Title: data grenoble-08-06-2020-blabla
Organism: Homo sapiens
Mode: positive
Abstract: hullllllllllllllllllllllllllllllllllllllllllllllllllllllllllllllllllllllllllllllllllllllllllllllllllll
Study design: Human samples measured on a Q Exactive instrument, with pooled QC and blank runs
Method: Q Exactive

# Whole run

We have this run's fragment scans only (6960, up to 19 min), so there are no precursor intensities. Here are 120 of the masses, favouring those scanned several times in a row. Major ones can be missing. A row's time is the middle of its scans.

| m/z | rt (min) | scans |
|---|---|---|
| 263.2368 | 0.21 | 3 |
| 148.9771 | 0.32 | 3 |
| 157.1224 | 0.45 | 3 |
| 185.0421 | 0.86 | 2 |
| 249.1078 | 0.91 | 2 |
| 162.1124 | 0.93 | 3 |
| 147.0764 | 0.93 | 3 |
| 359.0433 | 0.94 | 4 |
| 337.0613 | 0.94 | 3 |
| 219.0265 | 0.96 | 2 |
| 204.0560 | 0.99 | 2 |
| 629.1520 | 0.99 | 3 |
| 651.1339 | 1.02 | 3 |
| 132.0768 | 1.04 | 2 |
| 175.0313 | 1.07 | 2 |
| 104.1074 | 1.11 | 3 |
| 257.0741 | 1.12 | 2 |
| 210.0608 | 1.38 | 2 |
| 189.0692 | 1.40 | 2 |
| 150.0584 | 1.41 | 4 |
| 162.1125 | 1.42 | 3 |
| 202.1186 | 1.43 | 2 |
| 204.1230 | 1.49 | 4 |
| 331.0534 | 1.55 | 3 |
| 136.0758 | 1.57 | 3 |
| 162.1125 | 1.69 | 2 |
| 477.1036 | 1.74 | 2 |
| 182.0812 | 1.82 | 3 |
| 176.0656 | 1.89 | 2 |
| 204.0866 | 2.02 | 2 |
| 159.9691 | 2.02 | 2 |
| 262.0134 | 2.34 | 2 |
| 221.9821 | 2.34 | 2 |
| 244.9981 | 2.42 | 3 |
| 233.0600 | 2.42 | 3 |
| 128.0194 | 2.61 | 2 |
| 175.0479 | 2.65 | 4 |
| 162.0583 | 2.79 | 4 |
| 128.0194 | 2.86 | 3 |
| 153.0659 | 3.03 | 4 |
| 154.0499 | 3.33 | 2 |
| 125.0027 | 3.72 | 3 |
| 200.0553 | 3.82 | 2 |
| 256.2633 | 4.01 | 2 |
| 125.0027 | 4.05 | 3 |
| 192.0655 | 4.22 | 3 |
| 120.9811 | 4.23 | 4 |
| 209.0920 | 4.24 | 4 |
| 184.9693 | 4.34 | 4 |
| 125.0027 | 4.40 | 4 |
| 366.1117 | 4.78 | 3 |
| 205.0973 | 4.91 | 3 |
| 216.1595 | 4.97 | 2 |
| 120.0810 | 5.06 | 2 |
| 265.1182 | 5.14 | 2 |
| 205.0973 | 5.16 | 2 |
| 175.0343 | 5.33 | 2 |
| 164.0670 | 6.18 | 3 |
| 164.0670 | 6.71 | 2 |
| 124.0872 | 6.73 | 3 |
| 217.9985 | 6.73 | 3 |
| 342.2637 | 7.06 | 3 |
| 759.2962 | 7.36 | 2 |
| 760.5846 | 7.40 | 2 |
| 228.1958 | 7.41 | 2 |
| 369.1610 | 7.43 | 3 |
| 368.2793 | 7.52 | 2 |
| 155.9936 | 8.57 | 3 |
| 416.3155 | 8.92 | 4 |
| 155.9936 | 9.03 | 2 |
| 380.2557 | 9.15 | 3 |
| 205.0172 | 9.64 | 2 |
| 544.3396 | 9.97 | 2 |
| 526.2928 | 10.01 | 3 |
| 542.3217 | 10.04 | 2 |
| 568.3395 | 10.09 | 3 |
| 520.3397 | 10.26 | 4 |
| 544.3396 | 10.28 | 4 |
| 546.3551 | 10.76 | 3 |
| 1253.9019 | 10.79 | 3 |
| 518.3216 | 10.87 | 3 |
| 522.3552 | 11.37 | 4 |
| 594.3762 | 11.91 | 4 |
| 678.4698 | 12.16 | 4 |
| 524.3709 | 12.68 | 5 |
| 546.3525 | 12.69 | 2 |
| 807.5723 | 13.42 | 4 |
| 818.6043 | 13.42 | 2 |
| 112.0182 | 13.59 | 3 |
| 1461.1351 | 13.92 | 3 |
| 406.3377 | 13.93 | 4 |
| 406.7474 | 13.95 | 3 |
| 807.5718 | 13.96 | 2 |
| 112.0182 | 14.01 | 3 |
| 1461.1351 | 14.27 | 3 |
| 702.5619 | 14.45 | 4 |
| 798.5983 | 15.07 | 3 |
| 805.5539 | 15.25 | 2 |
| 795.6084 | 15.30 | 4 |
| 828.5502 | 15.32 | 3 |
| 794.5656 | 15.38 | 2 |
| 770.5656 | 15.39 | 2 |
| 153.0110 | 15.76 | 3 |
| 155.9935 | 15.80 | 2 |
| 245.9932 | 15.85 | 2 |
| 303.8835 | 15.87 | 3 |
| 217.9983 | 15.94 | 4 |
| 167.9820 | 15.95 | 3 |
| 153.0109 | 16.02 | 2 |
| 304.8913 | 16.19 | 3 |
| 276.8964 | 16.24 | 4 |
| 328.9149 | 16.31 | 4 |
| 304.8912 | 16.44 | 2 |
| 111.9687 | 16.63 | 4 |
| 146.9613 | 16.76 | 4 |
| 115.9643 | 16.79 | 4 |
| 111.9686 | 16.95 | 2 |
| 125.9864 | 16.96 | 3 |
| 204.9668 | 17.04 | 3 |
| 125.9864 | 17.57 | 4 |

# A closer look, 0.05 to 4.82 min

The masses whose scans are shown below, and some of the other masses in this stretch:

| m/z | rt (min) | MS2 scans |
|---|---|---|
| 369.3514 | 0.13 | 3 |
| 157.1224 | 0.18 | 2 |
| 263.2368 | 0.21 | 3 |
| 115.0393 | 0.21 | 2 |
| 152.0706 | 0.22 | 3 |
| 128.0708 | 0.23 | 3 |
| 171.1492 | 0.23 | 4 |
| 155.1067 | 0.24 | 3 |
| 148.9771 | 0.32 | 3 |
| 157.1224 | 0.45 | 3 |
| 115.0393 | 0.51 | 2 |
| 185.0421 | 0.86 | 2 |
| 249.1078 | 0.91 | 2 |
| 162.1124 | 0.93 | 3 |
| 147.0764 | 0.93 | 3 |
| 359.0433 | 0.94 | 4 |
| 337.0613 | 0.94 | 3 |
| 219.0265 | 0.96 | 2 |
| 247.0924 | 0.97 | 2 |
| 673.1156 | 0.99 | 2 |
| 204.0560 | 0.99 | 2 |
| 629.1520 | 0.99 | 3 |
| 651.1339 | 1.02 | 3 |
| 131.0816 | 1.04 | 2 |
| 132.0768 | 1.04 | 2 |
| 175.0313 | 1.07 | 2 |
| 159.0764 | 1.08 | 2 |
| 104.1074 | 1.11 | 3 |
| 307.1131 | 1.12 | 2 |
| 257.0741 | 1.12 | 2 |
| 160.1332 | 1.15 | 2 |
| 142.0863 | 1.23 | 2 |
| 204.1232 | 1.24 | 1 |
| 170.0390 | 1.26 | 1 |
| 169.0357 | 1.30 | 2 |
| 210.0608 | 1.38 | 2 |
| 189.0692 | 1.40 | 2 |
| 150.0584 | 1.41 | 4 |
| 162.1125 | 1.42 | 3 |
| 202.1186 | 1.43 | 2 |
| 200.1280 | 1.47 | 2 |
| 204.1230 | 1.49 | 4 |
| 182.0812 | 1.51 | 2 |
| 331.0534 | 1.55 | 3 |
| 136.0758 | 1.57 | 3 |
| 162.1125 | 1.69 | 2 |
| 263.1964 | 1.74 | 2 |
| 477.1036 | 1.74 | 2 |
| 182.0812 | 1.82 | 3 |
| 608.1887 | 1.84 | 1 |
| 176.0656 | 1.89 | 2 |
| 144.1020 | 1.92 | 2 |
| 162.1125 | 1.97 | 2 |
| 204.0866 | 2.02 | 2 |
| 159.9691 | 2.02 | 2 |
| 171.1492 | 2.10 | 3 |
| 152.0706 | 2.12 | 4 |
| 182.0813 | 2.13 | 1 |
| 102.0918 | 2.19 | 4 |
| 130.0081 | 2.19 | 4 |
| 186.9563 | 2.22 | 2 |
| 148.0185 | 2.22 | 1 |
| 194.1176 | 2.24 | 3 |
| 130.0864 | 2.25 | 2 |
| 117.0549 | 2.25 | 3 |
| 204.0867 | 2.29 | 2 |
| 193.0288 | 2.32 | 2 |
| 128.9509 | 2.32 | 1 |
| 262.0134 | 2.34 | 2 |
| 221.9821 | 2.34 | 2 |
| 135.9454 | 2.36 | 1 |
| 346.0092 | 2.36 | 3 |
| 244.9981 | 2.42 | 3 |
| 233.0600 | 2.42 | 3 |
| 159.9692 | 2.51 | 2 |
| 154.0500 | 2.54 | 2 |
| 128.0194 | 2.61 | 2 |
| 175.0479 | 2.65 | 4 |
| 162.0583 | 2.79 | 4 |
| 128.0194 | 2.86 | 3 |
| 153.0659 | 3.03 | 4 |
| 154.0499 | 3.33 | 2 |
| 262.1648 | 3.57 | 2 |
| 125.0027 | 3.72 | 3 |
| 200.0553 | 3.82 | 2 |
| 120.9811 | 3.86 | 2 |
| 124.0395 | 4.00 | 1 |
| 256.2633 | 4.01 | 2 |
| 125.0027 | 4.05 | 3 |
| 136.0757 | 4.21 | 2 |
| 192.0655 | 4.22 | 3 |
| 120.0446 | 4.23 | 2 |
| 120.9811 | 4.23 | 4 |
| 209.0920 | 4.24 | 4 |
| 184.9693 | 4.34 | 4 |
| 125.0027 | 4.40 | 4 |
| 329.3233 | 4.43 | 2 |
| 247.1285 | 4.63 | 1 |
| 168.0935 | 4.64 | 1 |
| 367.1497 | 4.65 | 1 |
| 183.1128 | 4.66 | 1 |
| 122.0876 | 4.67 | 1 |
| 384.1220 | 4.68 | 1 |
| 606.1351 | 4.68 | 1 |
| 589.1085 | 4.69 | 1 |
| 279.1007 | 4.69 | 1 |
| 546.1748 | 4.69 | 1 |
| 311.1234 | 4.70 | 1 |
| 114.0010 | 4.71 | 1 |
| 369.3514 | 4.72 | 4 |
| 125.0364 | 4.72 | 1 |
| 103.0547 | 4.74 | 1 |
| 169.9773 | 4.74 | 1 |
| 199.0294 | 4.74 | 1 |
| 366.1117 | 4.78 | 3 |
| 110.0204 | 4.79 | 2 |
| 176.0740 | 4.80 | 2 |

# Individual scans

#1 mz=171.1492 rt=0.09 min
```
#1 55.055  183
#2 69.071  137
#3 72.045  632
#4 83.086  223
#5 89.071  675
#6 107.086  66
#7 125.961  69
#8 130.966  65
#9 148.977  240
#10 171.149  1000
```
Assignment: Ion C9H19N2O+, likely [M+H]+ of C9H18N2O; structure open. Confidence 0.93.
Annotated peaks: 55.055: C4H7+; 69.071: C5H9+; 72.045: C3H6NO+; 83.086: C6H11+; 89.071: C3H9N2O+; 107.086: C8H11+; 171.149: precursor
Structure candidates for C9H18N2O [M+H]+, most likely first: 3-Cyclohexyl-1,1-dimethylurea, CN(C)C(=O)NC1CCCCC1: 33%; not listed: 67%

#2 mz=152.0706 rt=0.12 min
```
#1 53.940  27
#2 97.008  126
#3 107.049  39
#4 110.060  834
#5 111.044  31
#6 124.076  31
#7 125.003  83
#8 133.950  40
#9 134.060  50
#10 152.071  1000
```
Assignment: [M+H]+ of C8H9NO2. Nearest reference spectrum Acetaminophen, CC(=O)Nc1ccc(O)cc1; the fit is partial, so an isomer is as likely. Ambiguous: 3-Acetamidophenol (CC(=O)Nc1cccc(O)c1) fits too. Compound class: Benzenoids > Phenols.
Annotated peaks: 110.060: C6H8NO+; 111.044: C6H7O2+; 134.060: C8H8NO+; 152.071: precursor

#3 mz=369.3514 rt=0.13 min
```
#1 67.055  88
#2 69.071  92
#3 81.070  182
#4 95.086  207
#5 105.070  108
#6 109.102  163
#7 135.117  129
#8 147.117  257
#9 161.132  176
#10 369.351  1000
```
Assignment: Composition C27H45+; not identified further. Confidence 1.00. Class: Steroids and steroid derivatives.
Annotated peaks: 67.055: C5H7+; 69.071: C5H9+; 81.070: C6H9+; 95.086: C7H11+; 105.070: C8H9+; 109.102: C8H13+; 135.117: C10H15+; 147.117: C11H15+; 161.132: C12H17+; 369.351: precursor
Structure candidates, most likely first: Cholestan-3-One, CC(C)CCCC(C)C1CCC2C3CCC4CC(=O)CCC4(C)C3CCC12C as [M+H-H2O]+: 18%; 5-beta-cholestan-3-beta,6-beta-diol, CC(C)CCCC(C)C1CCC2C3CC(O)C4CC(O)CCC4(C)C3CCC12C as [M+H-2H2O]+: 7%; 5beta-cholestane-3alpha,7alpha-diol, CC(C)CCCC(C)C1CCC2C3C(O)CC4CC(O)CCC4(C)C3CCC12C as [M+H-2H2O]+: 6%; 5alpha-Hydroxycholesterol, CC(C)CCCC(C)C1CCC2C3CCC4(O)CC(O)CCC4(C)C3CCC12C as [M+H-2H2O]+: 6%; CC(C)CCCC(C)C1CCC2C3CCC4CC(O)CC(O)C4(C)C3CCC12C as [M+H-2H2O]+: 5%; not listed: 58%

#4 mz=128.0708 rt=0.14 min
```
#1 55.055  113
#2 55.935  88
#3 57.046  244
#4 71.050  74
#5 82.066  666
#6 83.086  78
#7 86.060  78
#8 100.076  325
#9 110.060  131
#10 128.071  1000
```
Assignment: Composition C6H10NO2+; not identified further. Confidence 1.00. Class: Carboxylic acids and derivatives.
Annotated peaks: 55.055: C4H7+; 71.050: C4H7O+; 82.066: C5H8N+; 86.060: C4H8NO+; 100.076: C5H10NO+; 110.060: C6H8NO+; 128.071: precursor

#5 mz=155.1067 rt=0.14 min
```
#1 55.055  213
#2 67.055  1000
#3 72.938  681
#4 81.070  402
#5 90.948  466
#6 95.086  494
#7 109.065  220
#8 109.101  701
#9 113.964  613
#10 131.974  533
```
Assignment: Composition C9H15O2+; not identified further. Confidence 1.00.
Annotated peaks: 55.055: C4H7+; 67.055: C5H7+; 81.070: C6H9+; 95.086: C7H11+; 109.065: C7H9O+; 109.101: C8H13+
Structure candidates, most likely first: 5-pentyl-3H-furan-2-one, CCCCCC1=CCC(=O)O1 as [M+H]+: 9%; 4-oxononanoic acid, CCCCCC(=O)CCC(=O)O as [M+H-H2O]+: 6%; not listed: 85%

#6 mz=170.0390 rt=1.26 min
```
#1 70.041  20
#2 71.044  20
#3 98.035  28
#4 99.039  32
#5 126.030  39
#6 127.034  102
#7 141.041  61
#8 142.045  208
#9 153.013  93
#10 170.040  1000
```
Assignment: Composition C5H5N4O3+; not identified further. The selected precursor is its M+1 isotope peak.

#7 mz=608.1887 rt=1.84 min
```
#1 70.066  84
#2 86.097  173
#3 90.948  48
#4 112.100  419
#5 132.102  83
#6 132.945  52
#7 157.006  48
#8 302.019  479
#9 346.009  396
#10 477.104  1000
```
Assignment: Small ions: 86.097 C5H12N+, 70.066 C4H8N+. No formula scored well. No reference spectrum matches.

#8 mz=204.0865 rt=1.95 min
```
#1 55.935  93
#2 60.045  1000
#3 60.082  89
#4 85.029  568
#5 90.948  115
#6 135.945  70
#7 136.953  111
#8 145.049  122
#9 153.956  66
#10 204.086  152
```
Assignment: Composition C8H14NO5+; not identified further. A better scan would help confirm this. Confidence 0.97.
Annotated peaks: 60.045: C2H6NO+; 60.082: C3H10N+; 85.029: C4H5O2+; 145.049: C6H9O4+; 204.086: precursor

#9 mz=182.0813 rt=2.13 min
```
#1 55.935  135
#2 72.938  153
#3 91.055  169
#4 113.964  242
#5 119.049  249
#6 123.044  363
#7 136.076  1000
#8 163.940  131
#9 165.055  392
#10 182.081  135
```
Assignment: Tentatively Tyrosine, NC(Cc1ccc(O)cc1)C(=O)O (C9H11NO3, [M+H]+). A better scan would help confirm this. Confidence 0.54.
Annotated peaks: 91.055: C7H7+; 119.049: C8H7O+; 123.044: C7H7O2+; 136.076: C8H10NO+; 165.055: C9H9O3+; 182.081: precursor
Structure candidates for C9H11NO3 [M+H]+, most likely first: Tyrosine, NC(Cc1ccc(O)cc1)C(=O)O: 54%; o-Tyrosine, NC(Cc1ccccc1O)C(=O)O: 7%; not listed: 39%

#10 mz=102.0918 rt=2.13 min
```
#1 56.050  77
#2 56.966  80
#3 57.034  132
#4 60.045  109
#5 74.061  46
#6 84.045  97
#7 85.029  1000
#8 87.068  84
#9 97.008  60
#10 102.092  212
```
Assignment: Best ion formula, uncertain: C5H12NO+. Much of the strong signal is not assigned to this ion.

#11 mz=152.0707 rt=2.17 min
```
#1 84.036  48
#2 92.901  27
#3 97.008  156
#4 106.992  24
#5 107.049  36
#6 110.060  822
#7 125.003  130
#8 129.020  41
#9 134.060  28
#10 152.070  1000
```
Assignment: Tentatively Acetaminophen, CC(=O)Nc1ccc(O)cc1 (C8H9NO2, [M+H]+). Confidence 0.68.
Annotated peaks: 107.049: C7H7O+; 110.060: C6H8NO+; 152.070: precursor
Structure candidates for C8H9NO2 [M+H]+, most likely first: Acetaminophen, CC(=O)Nc1ccc(O)cc1: 68%; not listed: 32%

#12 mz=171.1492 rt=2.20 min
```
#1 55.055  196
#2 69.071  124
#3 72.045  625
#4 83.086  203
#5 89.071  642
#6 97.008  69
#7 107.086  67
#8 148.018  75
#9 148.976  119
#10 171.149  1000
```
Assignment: Ion C9H19N2O+, likely [M+H]+ of C9H18N2O; structure open. Confidence 0.87.
Annotated peaks: 55.055: C4H7+; 69.071: C5H9+; 72.045: C3H6NO+; 83.086: C6H11+; 89.071: C3H9N2O+; 107.086: C8H11+; 171.149: precursor
Structure candidates for C9H18N2O [M+H]+, most likely first: 3-Cyclohexyl-1,1-dimethylurea, CN(C)C(=O)NC1CCCCC1: 47%; not listed: 53%

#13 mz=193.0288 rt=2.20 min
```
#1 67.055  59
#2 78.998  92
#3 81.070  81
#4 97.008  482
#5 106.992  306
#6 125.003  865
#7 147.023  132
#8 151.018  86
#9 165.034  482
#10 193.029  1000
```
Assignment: Losses from the precursor: CO to 165.034, CH2O2 to 147.023. Small ions: 81.070 C6H9+. No formula scored well. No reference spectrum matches.

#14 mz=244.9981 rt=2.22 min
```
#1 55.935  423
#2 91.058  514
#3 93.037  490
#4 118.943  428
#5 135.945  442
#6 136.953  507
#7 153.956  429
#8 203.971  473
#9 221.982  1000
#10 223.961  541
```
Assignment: Likely iron adduct ion: FeC7H11NO5+. Confidence 0.86.

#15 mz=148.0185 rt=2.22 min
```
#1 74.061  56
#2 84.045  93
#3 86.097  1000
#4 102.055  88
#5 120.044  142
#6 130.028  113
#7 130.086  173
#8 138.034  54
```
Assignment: No formula scored well. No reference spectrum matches.

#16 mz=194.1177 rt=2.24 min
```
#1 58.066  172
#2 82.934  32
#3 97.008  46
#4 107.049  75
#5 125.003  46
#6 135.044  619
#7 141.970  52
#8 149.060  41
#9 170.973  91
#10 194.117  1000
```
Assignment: Best ion formula, uncertain: C11H16NO2+. This spectrum alone may not be enough to confirm it. Confidence 0.77.
Annotated peaks: 58.066: C3H8N+; 107.049: C7H7O+; 135.044: C8H7O2+; 149.060: C9H9O2+; 194.117: precursor
Structure candidates for C11H15NO2 [M+H]+, most likely first: Butyl 4-aminobenzoate, CCCCOC(=O)c1ccc(N)cc1: 19%; not listed: 81%

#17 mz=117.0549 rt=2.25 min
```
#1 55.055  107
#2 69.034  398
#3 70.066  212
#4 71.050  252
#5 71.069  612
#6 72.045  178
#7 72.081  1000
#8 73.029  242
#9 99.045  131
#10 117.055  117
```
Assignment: Losses from the precursor: H2O to 99.045, CH2O2 to 71.050. Small ions: 99.045 C5H7O2+, 73.029 C3H5O2+, 72.045 C3H6NO+, 71.050 C4H7O+, 69.034 C4H5O+. No formula scored well. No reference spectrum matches.

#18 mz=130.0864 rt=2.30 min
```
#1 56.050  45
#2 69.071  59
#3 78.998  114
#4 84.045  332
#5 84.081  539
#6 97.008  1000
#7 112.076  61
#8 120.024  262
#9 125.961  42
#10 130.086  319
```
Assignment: Composition C6H12NO2+; not identified further. Much of the strong signal is not assigned to this ion.

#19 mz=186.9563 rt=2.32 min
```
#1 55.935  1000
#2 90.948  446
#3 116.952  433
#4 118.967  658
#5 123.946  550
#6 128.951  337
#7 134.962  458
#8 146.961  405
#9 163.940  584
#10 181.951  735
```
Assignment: Likely inorganic or metal-containing ion. Confidence 0.80.

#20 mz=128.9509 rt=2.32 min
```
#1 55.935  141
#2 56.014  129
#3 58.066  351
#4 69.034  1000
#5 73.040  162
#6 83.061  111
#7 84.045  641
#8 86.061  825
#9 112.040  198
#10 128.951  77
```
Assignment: Best ion formula, uncertain: C2H3Cl2O2+. This spectrum alone may not be enough to confirm it. Much of the strong signal is not assigned to this ion.

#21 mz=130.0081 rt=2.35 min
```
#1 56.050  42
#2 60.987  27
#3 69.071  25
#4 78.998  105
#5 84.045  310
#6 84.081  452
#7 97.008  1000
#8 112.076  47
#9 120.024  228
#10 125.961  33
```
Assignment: Likely aluminium adduct ion: AlC3H5NO3+. Confidence 0.52.

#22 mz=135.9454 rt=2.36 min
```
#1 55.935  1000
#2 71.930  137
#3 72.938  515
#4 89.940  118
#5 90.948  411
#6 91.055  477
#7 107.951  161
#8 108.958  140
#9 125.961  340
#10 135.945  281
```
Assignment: Likely inorganic or metal-containing ion. Confidence 0.80.

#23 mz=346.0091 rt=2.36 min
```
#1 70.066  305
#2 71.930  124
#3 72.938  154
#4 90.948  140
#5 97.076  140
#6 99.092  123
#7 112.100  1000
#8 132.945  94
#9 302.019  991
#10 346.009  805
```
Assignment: Likely iron adduct ion: FeC10H14N2O8+. Confidence 0.67.

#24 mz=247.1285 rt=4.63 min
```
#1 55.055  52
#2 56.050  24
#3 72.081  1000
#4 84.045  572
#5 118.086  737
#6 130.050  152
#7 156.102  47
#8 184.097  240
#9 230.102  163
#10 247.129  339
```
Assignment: [M+H]+ of C10H18N2O5, probably gamma-glutamylvaline, CC(C)C(NC(=O)CCC(N)C(=O)O)C(=O)O. Confidence 0.71. Class: Carboxylic acids and derivatives.
Annotated peaks: 55.055: C4H7+; 72.081: C4H10N+ valine immonium; 84.045: C4H6NO+; 118.086: C5H12NO2+ from *NC(C(=O)O)C(C)C; 130.050: C5H8NO3+ from *C(=O)CCC(N)C(=O)O; 156.102: C8H14NO2+; 184.097: C9H14NO3+; 230.102: C10H16NO5+; 247.129: precursor
Structure candidates for C10H18N2O5 [M+H]+, most likely first: gamma-glutamylvaline, CC(C)C(NC(=O)CCC(N)C(=O)O)C(=O)O: 71%; 2-amino-5-[[(1S)-1-carboxybutyl]amino]-5-oxopentanoic acid, CCCC(NC(=O)CCC(N)C(=O)O)C(=O)O: 4%; not listed: 25%

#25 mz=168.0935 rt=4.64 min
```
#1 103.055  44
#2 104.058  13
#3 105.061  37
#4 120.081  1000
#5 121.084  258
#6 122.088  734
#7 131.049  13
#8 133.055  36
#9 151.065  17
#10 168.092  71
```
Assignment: Losses from the precursor: CH2O2 to 122.088. No formula scored well. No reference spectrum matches.

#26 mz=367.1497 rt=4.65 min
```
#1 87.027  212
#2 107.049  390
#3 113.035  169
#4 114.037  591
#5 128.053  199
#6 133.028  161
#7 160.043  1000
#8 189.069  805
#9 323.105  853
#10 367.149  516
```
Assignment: Composition C17H23N2O7+; not identified further. A better scan would help confirm this.

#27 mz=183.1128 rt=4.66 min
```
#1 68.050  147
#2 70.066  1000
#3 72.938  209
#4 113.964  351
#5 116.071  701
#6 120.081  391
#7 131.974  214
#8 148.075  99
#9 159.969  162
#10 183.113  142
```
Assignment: [M+H]+ of C9H14N2O2, probably 2-amino-5-pyrrol-1-ylpentanoic acid, NC(CCCn1cccc1)C(=O)O. Confidence 0.74.
Annotated peaks: 68.050: C4H6N+ from *n1cccc1; 70.066: C4H8N+; 116.071: C5H10NO2+ from *CCCC(N)C(=O)O; 120.081: C8H10N+; 148.075: C9H10NO+; 183.113: precursor
Structure candidates for C9H14N2O2 [M+H]+, most likely first: 2-amino-5-pyrrol-1-ylpentanoic acid, NC(CCCn1cccc1)C(=O)O: 74%; not listed: 26%

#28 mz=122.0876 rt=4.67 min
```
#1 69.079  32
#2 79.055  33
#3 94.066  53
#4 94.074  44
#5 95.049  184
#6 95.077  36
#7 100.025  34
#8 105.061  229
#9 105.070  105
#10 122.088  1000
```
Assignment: Losses from the precursor: NH3 to 105.061, HCN to 95.077. No formula scored well. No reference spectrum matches.

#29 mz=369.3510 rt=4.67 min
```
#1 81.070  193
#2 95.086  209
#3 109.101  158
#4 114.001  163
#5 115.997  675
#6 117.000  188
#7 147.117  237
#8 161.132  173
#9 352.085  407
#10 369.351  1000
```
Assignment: Small ions: 109.101 C8H13+, 95.086 C7H11+, 81.070 C6H9+. No formula scored well. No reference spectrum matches.

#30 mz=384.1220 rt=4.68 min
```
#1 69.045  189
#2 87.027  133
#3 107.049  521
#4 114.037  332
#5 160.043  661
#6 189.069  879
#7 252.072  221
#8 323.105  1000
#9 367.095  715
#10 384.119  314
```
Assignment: Ion C16H22N3O6S+, likely [M+H]+ of C16H21N3O6S; structure open. Confidence 0.80. Class: Carboxylic acids and derivatives.
Annotated peaks: 69.045: C3H5N2+; 87.027: C4H7S+; 107.049: C7H7O+; 114.037: C5H8NS+; 160.043: C6H10NO2S+; 189.069: C7H13N2O2S+; 252.072: C15H12N2S+•
Structure candidates for C16H21N3O6S [M+H]+, most likely first: amoxicilloic acid, CC1(C)SC(C(NC(=O)C(N)c2ccc(O)cc2)C(=O)O)NC1C(=O)O: 50%; CC(C)(S)C(N=CC(NC(=O)C(N)c1ccc(O)cc1)C(=O)O)C(=O)O: 4%; not listed: 46%

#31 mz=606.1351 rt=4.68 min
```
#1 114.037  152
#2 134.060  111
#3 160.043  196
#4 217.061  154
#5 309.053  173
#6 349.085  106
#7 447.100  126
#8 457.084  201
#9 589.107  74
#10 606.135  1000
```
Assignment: No formula scored well. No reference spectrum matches.

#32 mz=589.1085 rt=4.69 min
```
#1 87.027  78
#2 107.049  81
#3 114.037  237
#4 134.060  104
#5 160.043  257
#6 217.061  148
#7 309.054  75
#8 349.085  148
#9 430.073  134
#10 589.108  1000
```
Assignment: Small ions: 134.060 C8H8NO+, 107.049 C7H7O+. No formula scored well. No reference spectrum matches.

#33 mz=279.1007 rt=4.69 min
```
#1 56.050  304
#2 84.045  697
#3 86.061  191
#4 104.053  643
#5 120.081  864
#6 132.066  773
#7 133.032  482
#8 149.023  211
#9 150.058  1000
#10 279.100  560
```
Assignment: Losses from the precursor: C5H7NO3 to 150.058. Small ions: 149.023 C8H5O3+, 132.066 C5H10NO3+, 120.081 C8H10N+, 86.061 C4H8NO+, 84.045 C4H6NO+. No formula scored well. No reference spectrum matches.

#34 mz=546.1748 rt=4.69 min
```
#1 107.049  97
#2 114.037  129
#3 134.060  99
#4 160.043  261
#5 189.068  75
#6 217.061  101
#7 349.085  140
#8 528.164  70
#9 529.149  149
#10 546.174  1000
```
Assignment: Ion C22H32N3O11S+, likely [M+H]+ of C22H31N3O11S; structure open. Confidence 0.89.
Annotated peaks: 107.049: C7H7O+; 114.037: C5H8NS+; 134.060: C8H8NO+; 160.043: C6H10NO2S+; 217.061: C11H9N2O3+; 349.085: C13H19NO8S+•; 529.149: C22H29N2O11S+; 546.174: precursor

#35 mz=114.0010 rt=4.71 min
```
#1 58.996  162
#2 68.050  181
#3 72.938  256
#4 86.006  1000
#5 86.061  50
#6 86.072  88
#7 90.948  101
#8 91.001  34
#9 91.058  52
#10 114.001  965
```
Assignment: Losses from the precursor: CO to 86.006. Tentative formulas, best first: C4H4NOS+ 0.11. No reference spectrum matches.

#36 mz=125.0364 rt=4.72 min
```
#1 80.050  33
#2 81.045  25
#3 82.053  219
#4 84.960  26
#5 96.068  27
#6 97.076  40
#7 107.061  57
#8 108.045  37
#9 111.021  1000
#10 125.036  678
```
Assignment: Tentatively Dimethyl methylphosphonate, COP(C)(=O)OC (C3H9O3P, [M+H]+). Confidence 0.61.
Annotated peaks: 111.021: C2H8O3P+; 125.036: precursor
Structure candidates for C3H9O3P [M+H]+, most likely first: Dimethyl methylphosphonate, COP(C)(=O)OC: 61%; not listed: 39%

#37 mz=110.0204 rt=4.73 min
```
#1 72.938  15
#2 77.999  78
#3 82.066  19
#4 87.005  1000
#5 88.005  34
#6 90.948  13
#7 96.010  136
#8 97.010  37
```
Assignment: Likely inorganic or metal-containing ion. Confidence 0.92.

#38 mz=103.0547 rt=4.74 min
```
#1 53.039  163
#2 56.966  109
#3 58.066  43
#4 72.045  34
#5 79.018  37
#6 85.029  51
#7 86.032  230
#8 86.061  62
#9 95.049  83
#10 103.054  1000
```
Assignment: No formula scored well. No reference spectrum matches.

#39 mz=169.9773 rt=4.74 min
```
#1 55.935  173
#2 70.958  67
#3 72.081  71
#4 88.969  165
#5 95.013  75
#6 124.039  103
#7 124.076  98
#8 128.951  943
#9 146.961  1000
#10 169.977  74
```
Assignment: Likely iron adduct ion: FeC4H6N2O2+. Confidence 0.78.

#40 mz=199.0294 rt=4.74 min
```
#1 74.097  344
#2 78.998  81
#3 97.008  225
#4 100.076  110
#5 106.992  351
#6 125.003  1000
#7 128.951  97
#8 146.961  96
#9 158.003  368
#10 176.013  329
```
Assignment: No formula scored well. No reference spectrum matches.

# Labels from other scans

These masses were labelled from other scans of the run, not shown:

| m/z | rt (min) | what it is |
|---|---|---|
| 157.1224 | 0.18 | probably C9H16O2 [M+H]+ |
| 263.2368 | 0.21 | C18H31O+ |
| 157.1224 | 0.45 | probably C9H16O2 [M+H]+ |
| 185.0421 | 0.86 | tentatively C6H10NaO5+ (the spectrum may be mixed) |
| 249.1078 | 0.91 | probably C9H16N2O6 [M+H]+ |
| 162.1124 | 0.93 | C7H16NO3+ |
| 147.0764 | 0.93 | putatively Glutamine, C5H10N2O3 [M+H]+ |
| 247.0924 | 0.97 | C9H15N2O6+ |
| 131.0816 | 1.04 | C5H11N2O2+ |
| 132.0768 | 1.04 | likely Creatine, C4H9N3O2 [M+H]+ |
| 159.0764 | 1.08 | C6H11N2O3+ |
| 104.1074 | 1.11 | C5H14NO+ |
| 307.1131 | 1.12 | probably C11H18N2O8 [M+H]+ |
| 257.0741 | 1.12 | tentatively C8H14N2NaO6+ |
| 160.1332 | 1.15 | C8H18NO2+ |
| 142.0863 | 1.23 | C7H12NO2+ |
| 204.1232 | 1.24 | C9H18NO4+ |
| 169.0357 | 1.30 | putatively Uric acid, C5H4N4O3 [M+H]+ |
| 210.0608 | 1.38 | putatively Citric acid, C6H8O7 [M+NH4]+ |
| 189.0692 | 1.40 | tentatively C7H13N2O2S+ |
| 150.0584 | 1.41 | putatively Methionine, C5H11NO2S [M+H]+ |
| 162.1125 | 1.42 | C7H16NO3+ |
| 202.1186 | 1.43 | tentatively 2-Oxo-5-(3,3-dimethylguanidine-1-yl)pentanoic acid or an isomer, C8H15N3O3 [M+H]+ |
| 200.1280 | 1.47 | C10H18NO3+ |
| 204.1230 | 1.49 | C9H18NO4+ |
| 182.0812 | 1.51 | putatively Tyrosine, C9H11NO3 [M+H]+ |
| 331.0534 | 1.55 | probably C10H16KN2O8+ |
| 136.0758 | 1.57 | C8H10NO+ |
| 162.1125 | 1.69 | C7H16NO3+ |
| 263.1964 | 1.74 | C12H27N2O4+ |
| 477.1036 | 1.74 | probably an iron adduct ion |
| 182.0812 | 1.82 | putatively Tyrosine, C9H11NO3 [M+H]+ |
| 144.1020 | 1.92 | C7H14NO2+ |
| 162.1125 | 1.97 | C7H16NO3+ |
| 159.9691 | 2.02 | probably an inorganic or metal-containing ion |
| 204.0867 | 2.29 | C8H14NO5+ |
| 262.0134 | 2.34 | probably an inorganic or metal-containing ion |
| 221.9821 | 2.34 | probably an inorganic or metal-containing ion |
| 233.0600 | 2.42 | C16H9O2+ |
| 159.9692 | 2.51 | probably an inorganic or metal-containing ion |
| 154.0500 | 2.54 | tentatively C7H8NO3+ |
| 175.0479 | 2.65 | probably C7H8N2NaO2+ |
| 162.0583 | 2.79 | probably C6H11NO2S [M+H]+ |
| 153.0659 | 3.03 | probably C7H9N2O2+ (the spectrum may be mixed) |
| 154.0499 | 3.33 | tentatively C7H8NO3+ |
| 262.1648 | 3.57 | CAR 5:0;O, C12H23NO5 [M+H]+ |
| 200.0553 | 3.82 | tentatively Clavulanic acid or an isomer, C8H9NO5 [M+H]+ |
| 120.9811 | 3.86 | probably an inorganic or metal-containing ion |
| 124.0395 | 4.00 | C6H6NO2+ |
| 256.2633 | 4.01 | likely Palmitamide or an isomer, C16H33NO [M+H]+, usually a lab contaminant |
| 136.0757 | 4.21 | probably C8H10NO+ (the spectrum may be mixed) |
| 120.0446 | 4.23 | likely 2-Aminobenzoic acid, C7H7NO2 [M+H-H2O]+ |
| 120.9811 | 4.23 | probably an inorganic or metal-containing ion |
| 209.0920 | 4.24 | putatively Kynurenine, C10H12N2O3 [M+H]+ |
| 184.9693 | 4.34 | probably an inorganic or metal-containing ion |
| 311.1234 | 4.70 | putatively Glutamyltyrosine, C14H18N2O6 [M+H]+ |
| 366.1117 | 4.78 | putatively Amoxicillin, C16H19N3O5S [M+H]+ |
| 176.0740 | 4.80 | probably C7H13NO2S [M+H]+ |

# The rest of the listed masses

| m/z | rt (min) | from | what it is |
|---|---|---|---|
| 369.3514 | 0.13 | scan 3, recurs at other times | C27H45+ (perhaps background, or a peak's tail) |
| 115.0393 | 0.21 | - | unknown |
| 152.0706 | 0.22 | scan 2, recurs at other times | tentatively Acetaminophen or an isomer, C8H9NO2 [M+H]+ (perhaps background, or a peak's tail) |
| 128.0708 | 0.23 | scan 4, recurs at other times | C6H10NO2+ (perhaps background, or a peak's tail) |
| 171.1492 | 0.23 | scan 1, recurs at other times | probably C9H18N2O [M+H]+ (perhaps background, or a peak's tail) |
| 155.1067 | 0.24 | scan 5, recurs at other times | C9H15O2+ (perhaps background, or a peak's tail) |
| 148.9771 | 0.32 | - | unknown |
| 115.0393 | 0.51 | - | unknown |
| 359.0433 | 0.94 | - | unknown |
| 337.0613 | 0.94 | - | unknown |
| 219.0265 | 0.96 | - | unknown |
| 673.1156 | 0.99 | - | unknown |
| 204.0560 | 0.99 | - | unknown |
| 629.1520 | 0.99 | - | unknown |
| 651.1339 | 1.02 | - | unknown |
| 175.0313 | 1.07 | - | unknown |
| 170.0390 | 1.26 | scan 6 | perhaps an isotope peak of C5H5N4O3+ |
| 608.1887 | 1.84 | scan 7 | unknown |
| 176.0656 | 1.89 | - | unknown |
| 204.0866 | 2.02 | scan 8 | probably C8H14NO5+ |
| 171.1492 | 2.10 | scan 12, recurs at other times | probably C9H18N2O [M+H]+ (perhaps background, or a peak's tail) |
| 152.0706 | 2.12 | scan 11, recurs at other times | tentatively Acetaminophen, C8H9NO2 [M+H]+ (perhaps background, or a peak's tail) |
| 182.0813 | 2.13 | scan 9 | tentatively Tyrosine, C9H11NO3 [M+H]+ |
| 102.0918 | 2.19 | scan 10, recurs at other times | tentatively C5H12NO+ (the spectrum may be mixed) (perhaps background, or a peak's tail) |
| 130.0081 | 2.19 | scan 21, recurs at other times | probably an aluminium adduct ion (perhaps background, or a peak's tail) |
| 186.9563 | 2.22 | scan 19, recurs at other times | probably an inorganic or metal-containing ion (perhaps background, or a peak's tail) |
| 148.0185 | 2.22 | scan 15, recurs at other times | unknown (perhaps background, or a peak's tail) |
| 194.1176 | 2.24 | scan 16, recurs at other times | tentatively C11H16NO2+ (perhaps background, or a peak's tail) |
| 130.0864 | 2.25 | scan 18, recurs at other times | probably C6H12NO2+ (the spectrum may be mixed) (perhaps background, or a peak's tail) |
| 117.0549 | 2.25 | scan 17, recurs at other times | unknown (perhaps background, or a peak's tail) |
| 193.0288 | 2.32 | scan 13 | unknown |
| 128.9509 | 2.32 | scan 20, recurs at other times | tentatively C2H3Cl2O2+ (the spectrum may be mixed) (perhaps background, or a peak's tail) |
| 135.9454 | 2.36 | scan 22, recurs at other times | probably an inorganic or metal-containing ion (perhaps background, or a peak's tail) |
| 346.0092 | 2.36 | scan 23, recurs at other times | probably an iron adduct ion (perhaps background, or a peak's tail) |
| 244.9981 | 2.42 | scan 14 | probably an iron adduct ion |
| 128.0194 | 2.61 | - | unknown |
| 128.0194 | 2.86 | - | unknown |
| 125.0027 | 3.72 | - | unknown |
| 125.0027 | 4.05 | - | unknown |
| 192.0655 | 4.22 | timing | probably [M+H-NH3]+ of the molecule that gives 209.0920 (putatively Kynurenine) |
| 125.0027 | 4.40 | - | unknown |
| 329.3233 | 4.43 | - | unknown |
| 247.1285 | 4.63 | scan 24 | likely gamma-glutamylvaline, C10H18N2O5 [M+H]+ |
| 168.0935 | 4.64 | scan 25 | unknown |
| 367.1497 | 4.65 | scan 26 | probably C17H23N2O7+ |
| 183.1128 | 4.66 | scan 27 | likely 2-amino-5-pyrrol-1-ylpentanoic acid, C9H14N2O2 [M+H]+ |
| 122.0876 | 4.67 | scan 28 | unknown |
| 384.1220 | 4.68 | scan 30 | probably C16H21N3O6S [M+H]+ |
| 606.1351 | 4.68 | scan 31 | unknown |
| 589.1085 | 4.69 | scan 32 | unknown |
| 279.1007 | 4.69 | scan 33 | unknown |
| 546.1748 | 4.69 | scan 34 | probably C22H31N3O11S [M+H]+ |
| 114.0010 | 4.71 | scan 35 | unknown |
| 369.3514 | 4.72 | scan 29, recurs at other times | unknown (perhaps background, or a peak's tail) |
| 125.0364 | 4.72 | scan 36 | tentatively Dimethyl methylphosphonate, C3H9O3P [M+H]+, usually a lab contaminant |
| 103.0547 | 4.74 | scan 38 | unknown |
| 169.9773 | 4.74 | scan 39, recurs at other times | probably an iron adduct ion (perhaps background, or a peak's tail) |
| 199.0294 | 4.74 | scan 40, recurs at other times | unknown (perhaps background, or a peak's tail) |
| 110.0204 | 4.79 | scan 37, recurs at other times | probably an inorganic or metal-containing ion (perhaps background, or a peak's tail) |

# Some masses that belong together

- At 4.24 min, 2 masses probably come from one molecule, putatively Kynurenine (C10H12N2O3): 209.0920 [M+H]+ and 192.0655 [M+H-NH3]+.